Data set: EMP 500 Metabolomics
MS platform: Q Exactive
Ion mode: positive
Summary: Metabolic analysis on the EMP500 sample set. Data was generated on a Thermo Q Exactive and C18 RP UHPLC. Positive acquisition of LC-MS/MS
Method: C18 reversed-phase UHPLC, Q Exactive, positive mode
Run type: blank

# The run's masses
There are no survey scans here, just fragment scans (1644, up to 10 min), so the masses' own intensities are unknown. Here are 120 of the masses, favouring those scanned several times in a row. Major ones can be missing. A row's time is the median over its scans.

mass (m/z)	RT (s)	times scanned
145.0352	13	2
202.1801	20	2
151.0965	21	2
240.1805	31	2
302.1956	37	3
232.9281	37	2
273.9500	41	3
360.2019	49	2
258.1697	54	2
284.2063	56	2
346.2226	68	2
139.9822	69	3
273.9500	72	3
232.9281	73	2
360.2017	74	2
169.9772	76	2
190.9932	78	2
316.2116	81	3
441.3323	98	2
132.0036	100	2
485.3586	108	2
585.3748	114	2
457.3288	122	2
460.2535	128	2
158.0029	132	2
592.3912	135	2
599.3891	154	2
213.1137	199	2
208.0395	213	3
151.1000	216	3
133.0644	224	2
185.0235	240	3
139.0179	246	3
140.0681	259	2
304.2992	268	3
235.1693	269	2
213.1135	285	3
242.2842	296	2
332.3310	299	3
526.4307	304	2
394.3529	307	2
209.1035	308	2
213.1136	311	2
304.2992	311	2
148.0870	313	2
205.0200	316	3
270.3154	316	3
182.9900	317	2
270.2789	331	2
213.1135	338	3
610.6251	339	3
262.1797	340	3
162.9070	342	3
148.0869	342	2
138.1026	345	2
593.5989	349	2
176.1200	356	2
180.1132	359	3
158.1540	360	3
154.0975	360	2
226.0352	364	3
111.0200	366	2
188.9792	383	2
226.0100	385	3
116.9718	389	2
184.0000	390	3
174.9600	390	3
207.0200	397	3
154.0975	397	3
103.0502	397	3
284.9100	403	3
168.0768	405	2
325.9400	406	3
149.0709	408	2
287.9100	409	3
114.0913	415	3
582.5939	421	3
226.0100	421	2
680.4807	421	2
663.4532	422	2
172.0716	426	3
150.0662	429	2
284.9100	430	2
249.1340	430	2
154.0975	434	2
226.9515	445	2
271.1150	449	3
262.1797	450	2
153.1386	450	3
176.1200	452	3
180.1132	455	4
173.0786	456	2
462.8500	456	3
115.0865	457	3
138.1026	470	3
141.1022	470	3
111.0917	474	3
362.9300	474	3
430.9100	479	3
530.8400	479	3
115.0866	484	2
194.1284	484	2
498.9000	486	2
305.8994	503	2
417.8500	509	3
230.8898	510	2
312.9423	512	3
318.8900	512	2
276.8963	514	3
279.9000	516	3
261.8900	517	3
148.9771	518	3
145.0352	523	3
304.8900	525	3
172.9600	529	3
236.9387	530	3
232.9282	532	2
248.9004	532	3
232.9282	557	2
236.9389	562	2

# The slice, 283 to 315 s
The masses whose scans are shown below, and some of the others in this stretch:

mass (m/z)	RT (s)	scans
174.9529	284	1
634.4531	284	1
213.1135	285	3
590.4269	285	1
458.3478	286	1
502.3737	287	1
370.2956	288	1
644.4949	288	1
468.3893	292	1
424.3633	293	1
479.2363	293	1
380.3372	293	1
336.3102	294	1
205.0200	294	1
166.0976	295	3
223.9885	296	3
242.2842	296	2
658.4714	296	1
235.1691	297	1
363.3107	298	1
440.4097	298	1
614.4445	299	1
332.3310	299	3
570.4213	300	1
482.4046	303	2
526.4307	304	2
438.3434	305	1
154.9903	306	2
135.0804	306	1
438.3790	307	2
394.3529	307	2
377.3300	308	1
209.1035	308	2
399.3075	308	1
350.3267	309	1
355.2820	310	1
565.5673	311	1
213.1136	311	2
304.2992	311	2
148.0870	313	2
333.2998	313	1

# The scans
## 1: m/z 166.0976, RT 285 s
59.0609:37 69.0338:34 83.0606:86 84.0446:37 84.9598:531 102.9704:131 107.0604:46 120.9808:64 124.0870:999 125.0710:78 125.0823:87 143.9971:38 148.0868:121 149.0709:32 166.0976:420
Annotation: Tentative composition C8H12N3O+. Confidence 0.68.
Ranked candidates for C8H11N3O [M+H]+: N-(4,6-dimethylpyrimidin-2-yl)acetamide, CC(=O)Nc1nc(C)cc(C)n1: 0.04 | 1-(4,6-dimethyl-1,3,5-triazin-2-yl)propan-2-one, CC(=O)Cc1nc(C)nc(C)n1: 0.03 | N-(2,6-dimethylpyrimidin-4-yl)acetamide, CC(=O)Nc1cc(C)nc(C)n1 (in silico): 0.03 | something else: 0.90
Peak assignments: 83.0606 C4H7N2+ (C4H5NO lost) | 107.0604 C6H7N2+ (C2H5NO lost) | 124.0870 C6H10N3+ (C2H2O lost) | 125.0710 C6H9N2O+ (C2H3N lost) | 148.0868 C8H10N3+ (H2O lost) | 166.0976 C8H12N3O+ precursor

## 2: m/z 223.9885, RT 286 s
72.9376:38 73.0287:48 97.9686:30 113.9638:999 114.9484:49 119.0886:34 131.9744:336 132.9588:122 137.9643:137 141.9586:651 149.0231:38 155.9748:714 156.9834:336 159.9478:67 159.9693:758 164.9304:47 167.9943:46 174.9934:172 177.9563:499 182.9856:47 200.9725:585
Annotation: Reads as inorganic or metal-containing ion. Confidence 0.80.

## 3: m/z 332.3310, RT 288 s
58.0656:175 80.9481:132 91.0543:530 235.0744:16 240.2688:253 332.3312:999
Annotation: Likely Benzyl-dimethyl-tetradecylammonium, CCCCCCCCCCCCCC[N+](C)(C)Cc1ccccc1 or a close isomer (C23H42N, [M]+). Confidence 0.85. Likely class: Benzene and substituted derivatives.
Peak assignments: 58.0656 C3H8N+ | 91.0543 C7H7+ | 240.2688 C16H34N+ (C7H8 lost) | 332.3312 C23H42N+ precursor

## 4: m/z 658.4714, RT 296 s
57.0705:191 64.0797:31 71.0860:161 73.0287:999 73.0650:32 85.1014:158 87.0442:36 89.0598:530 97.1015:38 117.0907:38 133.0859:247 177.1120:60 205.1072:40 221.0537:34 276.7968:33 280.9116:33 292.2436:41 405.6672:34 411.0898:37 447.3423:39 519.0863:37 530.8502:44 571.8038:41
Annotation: Tentative composition C32H68NO12+. Confidence 0.67.
Peak assignments: 57.0705 C4H9+ | 71.0860 C5H11+ | 73.0287 C3H5O2+ | 85.1014 C6H13+ | 89.0598 C4H9O2+ | 133.0859 C6H13O3+ | 177.1120 C8H17O4+

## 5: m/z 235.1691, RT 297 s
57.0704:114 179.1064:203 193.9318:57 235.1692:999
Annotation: Tentatively 3,5-Ditert-butyl-4-hydroxybenzaldehyde, CC(C)(C)c1cc(C=O)cc(C(C)(C)C)c1O or a related isomer (C15H22O2, [M+H]+). Confidence 0.53.
Ranked candidates for C15H22O2 [M+H]+: 3,5-Ditert-butyl-4-hydroxybenzaldehyde, CC(C)(C)c1cc(C=O)cc(C(C)(C)C)c1O: 0.49 | 3,5-Di-tert-butylsalicylaldehyde, CC(C)(C)c1cc(C=O)c(O)c(C(C)(C)C)c1: 0.20 | something else: 0.31
Peak assignments: 57.0704 C4H9+ (C11H14O2 lost) | 179.1064 C11H15O2+ (C4H8 lost) | 235.1692 C15H23O2+ precursor

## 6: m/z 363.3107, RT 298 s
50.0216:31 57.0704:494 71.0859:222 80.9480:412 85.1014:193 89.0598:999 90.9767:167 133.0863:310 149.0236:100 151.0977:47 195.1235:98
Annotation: Likely 3,6,9,12-Tetraoxatetracosan-1-ol, CCCCCCCCCCCCOCCOCCOCCOCCO or a close isomer (C20H42O5, [M+H]+). Confidence 0.88. Likely class: Organooxygen compounds.
Peak assignments: 57.0704 C4H9+ | 71.0859 C5H11+ | 85.1014 C6H13+ | 195.1235 C8H19O5+ (C12H24 lost)

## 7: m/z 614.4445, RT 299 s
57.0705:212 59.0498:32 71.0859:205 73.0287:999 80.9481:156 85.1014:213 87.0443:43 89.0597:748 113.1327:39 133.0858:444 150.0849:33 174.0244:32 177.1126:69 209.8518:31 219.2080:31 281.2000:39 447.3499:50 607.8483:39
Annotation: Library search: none. No formula scored well. Fragments with one fitting formula: 89.0597 C4H9O2+, 85.1014 C6H13+, 73.0287 C3H5O2+, 71.0859 C5H11+, 57.0705 C4H9+. Commonly read as 89.0597 (polyethylene glycol unit), though other structures fit.

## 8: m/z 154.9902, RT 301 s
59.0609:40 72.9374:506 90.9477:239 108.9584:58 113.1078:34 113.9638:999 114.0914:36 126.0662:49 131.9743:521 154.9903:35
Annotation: Reads as inorganic or metal-containing ion. Confidence 0.80.

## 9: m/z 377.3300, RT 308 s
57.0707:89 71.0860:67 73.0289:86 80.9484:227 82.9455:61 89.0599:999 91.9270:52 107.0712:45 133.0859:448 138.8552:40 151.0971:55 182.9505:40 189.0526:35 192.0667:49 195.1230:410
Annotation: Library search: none. No formula scored well. Fragments with one fitting formula: 89.0599 C4H9O2+, 73.0289 C3H5O2+, 71.0860 C5H11+, 57.0707 C4H9+. Commonly read as 89.0599 (polyethylene glycol unit), though other structures fit.

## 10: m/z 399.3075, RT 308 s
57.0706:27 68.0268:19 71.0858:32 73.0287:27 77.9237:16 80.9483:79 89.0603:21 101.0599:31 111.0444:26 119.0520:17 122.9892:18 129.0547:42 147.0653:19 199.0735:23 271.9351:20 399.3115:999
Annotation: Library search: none. No formula scored well. Fragments with one fitting formula: 111.0444 C6H7O2+, 101.0599 C5H9O2+, 89.0603 C4H9O2+, 73.0287 C3H5O2+, 71.0858 C5H11+, 57.0706 C4H9+. Commonly read as 89.0603 (polyethylene glycol unit), though other structures fit.

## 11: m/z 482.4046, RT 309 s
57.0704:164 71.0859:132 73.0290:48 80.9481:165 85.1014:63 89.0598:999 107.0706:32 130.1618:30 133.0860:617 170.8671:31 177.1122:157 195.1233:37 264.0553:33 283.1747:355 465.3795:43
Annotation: Ion C25H56NO7+, likely [M+NH4]+ of C25H52O7; structure open. Confidence 0.90. Likely class: Organooxygen compounds.
Ranked candidates for C25H52O7 [M+NH4]+: CCCCCCCCCCCCCOCCOCCOCCOCCOCCOCCO: 0.28 | CCCCCCCCCCCC(C)OCCOCCOCCOCCOCCOCCO (in silico): 0.06 | something else: 0.66
Peak assignments: 57.0704 C4H9+ | 71.0859 C5H11+ | 73.0290 C3H5O2+ | 85.1014 C6H13+ | 283.1747 C12H27O7+ (C13H29N lost) | 465.3795 C25H53O7+ (NH3 lost)

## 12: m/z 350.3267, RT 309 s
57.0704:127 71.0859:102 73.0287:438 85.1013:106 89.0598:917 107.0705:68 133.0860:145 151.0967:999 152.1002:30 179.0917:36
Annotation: Tentatively 2-[2-(2-tridecoxyethoxy)ethoxy]ethanol, CCCCCCCCCCCCCOCCOCCOCCO or a related isomer (C19H40O4, [M+NH4]+). Confidence 0.64. Likely class: Organooxygen compounds.
Peak assignments: 57.0704 C4H9+ | 71.0859 C5H11+ | 73.0287 C3H5O2+ | 85.1013 C6H13+ | 107.0705 C4H11O3+ | 151.0967 C6H15O4+ (C13H29N lost)

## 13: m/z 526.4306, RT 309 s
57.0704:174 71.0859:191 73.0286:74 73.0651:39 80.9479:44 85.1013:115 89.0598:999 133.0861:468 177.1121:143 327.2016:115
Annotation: Likely CCCCCCCCCCCCCOCCOCCOCCOCCOCCOCCOCCO or a close isomer (C27H56O8, [M+NH4]+). Confidence 0.70. Likely class: Organooxygen compounds.
Peak assignments: 57.0704 C4H9+ | 71.0859 C5H11+ | 73.0286 C3H5O2+ | 85.1013 C6H13+ | 327.2016 C14H31O8+ (C13H29N lost)

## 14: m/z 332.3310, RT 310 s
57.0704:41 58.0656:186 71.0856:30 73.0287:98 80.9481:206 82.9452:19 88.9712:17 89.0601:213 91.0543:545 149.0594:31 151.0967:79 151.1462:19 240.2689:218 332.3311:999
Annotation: Likely Benzyl-dimethyl-tetradecylammonium, CCCCCCCCCCCCCC[N+](C)(C)Cc1ccccc1 or a close isomer (C23H42N, [M]+). Confidence 0.90. Likely class: Benzene and substituted derivatives. This scan alone may not settle the call.
Peak assignments: 57.0704 C4H9+ | 58.0656 C3H8N+ | 71.0856 C5H11+ | 91.0543 C7H7+ | 240.2689 C16H34N+ (C7H8 lost) | 332.3311 C23H42N+ precursor

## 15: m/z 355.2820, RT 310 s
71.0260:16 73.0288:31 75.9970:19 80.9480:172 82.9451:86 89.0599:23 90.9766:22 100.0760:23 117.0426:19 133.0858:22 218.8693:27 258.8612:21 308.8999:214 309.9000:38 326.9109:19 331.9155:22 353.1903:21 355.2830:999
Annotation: Appears at about the same time as scan 12, and together they fit one molecule, C19H40O4, as [M+NH4]+ there and [M+Na]+ here. That would make the ion C19H40NaO4+.

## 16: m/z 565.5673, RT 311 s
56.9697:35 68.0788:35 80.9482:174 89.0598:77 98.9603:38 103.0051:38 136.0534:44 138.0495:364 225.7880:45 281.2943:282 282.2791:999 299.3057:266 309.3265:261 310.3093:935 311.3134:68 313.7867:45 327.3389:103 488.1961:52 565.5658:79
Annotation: Likely N-[2-(hexadecanoylamino)ethyl]octadecanamide, CCCCCCCCCCCCCCCCCC(=O)NCCNC(=O)CCCCCCCCCCCCCCC or a close isomer (C36H72N2O2, [M+H]+). Confidence 0.72.
Peak assignments: 281.2943 C18H37N2+ | 282.2791 C18H36NO+ | 299.3057 C18H39N2O+ | 309.3265 C20H41N2+ | 310.3093 C20H40NO+ | 327.3389 C20H43N2O+ | 565.5658 C36H73N2O2+ precursor

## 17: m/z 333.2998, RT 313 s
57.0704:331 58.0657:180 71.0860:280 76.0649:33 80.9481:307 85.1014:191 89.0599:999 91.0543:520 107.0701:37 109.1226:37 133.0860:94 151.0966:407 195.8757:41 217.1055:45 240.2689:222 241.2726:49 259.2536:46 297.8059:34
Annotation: Elutes with scan 12, and the two masses fit one molecule, C19H40O4, as [M+NH4]+ there and [M+H]+ here. Tentatively 2-[2-(2-tridecoxyethoxy)ethoxy]ethanol, CCCCCCCCCCCCCOCCOCCOCCO or a related isomer (C19H40O4, [M+H]+). Confidence 0.55. Likely class: Organooxygen compounds.
Peak assignments: 57.0704 C4H9+ | 71.0860 C5H11+ | 85.1014 C6H13+ | 91.0543 C7H7+ | 151.0966 C6H15O4+ (C13H26 lost)

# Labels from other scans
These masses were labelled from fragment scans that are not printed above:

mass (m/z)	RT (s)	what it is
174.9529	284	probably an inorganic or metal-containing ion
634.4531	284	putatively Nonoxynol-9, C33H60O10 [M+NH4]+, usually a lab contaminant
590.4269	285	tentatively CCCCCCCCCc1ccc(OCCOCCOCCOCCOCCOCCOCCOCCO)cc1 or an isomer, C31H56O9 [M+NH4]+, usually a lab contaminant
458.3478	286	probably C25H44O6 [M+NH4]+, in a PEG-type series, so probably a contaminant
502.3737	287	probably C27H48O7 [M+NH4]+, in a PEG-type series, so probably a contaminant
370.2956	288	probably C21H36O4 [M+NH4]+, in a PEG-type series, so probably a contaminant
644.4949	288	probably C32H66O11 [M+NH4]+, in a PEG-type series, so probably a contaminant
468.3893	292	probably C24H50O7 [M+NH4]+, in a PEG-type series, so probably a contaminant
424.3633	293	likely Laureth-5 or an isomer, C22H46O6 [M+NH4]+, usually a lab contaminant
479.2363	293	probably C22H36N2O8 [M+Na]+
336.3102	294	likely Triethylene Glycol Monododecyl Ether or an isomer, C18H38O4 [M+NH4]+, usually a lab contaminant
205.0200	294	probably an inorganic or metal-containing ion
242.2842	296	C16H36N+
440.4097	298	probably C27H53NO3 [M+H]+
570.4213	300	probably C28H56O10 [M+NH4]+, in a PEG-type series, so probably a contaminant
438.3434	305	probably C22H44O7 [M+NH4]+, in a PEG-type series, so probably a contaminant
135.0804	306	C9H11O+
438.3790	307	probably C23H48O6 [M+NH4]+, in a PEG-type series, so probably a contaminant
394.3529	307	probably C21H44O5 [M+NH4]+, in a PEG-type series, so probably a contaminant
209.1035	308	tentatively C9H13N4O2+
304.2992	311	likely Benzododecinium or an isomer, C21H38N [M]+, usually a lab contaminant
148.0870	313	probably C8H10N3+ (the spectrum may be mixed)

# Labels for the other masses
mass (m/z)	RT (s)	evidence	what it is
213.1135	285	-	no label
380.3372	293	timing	probably [M+NH4]+ of the molecule that gives 363.3107 (likely 3,6,9,12-Tetraoxatetracosan-1-ol or an isomer), usually a lab contaminant
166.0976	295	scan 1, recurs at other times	tentatively C8H12N3O+ (perhaps background, or a peak's tail)
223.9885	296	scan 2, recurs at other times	probably an inorganic or metal-containing ion (perhaps background, or a peak's tail)
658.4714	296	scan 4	tentatively C32H68NO12+
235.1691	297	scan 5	tentatively 3,5-Ditert-butyl-4-hydroxybenzaldehyde or an isomer, C15H22O2 [M+H]+, usually a lab contaminant
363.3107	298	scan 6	likely 3,6,9,12-Tetraoxatetracosan-1-ol or an isomer, C20H42O5 [M+H]+, usually a lab contaminant
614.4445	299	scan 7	no label
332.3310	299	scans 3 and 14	likely Benzyl-dimethyl-tetradecylammonium or an isomer, C23H42N [M]+, usually a lab contaminant
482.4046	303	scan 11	probably C25H52O7 [M+NH4]+, in a PEG-type series, so probably a contaminant
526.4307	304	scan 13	likely CCCCCCCCCCCCCOCCOCCOCCOCCOCCOCCOCCO or an isomer, C27H56O8 [M+NH4]+, usually a lab contaminant
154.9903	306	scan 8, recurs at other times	probably an inorganic or metal-containing ion (perhaps background, or a peak's tail)
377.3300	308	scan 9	no label
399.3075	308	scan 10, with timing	probably [M+Na]+ of the molecule that gives 394.3529 (C21H44O5), in a PEG-type series, so probably a contaminant
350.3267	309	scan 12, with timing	probably [M+NH4]+ of the molecule that gives 333.2998 (tentatively 2-[2-(2-tridecoxyethoxy)ethoxy]ethanol or an isomer), usually a lab contaminant
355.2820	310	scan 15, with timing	probably [M+Na]+ of the molecule that gives 333.2998 (tentatively 2-[2-(2-tridecoxyethoxy)ethoxy]ethanol or an isomer), usually a lab contaminant
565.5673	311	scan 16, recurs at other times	likely N-[2-(hexadecanoylamino)ethyl]octadecanamide or an isomer, C36H72N2O2 [M+H]+, usually a lab contaminant (perhaps background, or a peak's tail)
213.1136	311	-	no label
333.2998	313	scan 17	tentatively 2-[2-(2-tridecoxyethoxy)ethoxy]ethanol or an isomer, C19H40O4 [M+H]+, usually a lab contaminant

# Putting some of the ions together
- At 298 s, 2 masses probably come from one molecule, likely 3,6,9,12-Tetraoxatetracosan-1-ol or an isomer (C20H42O5), usually a lab contaminant: 363.3107 [M+H]+ and 380.3372 [M+NH4]+.
- At 307 s, 2 masses probably come from one molecule, C21H44O5, in a PEG-type series, so probably a contaminant: 394.3529 [M+NH4]+ and 399.3075 [M+Na]+.
- At 313 s, 3 masses probably come from one molecule, tentatively 2-[2-(2-tridecoxyethoxy)ethoxy]ethanol or an isomer (C19H40O4), usually a lab contaminant: 333.2998 [M+H]+, 355.2820 [M+Na]+ and 350.3267 [M+NH4]+.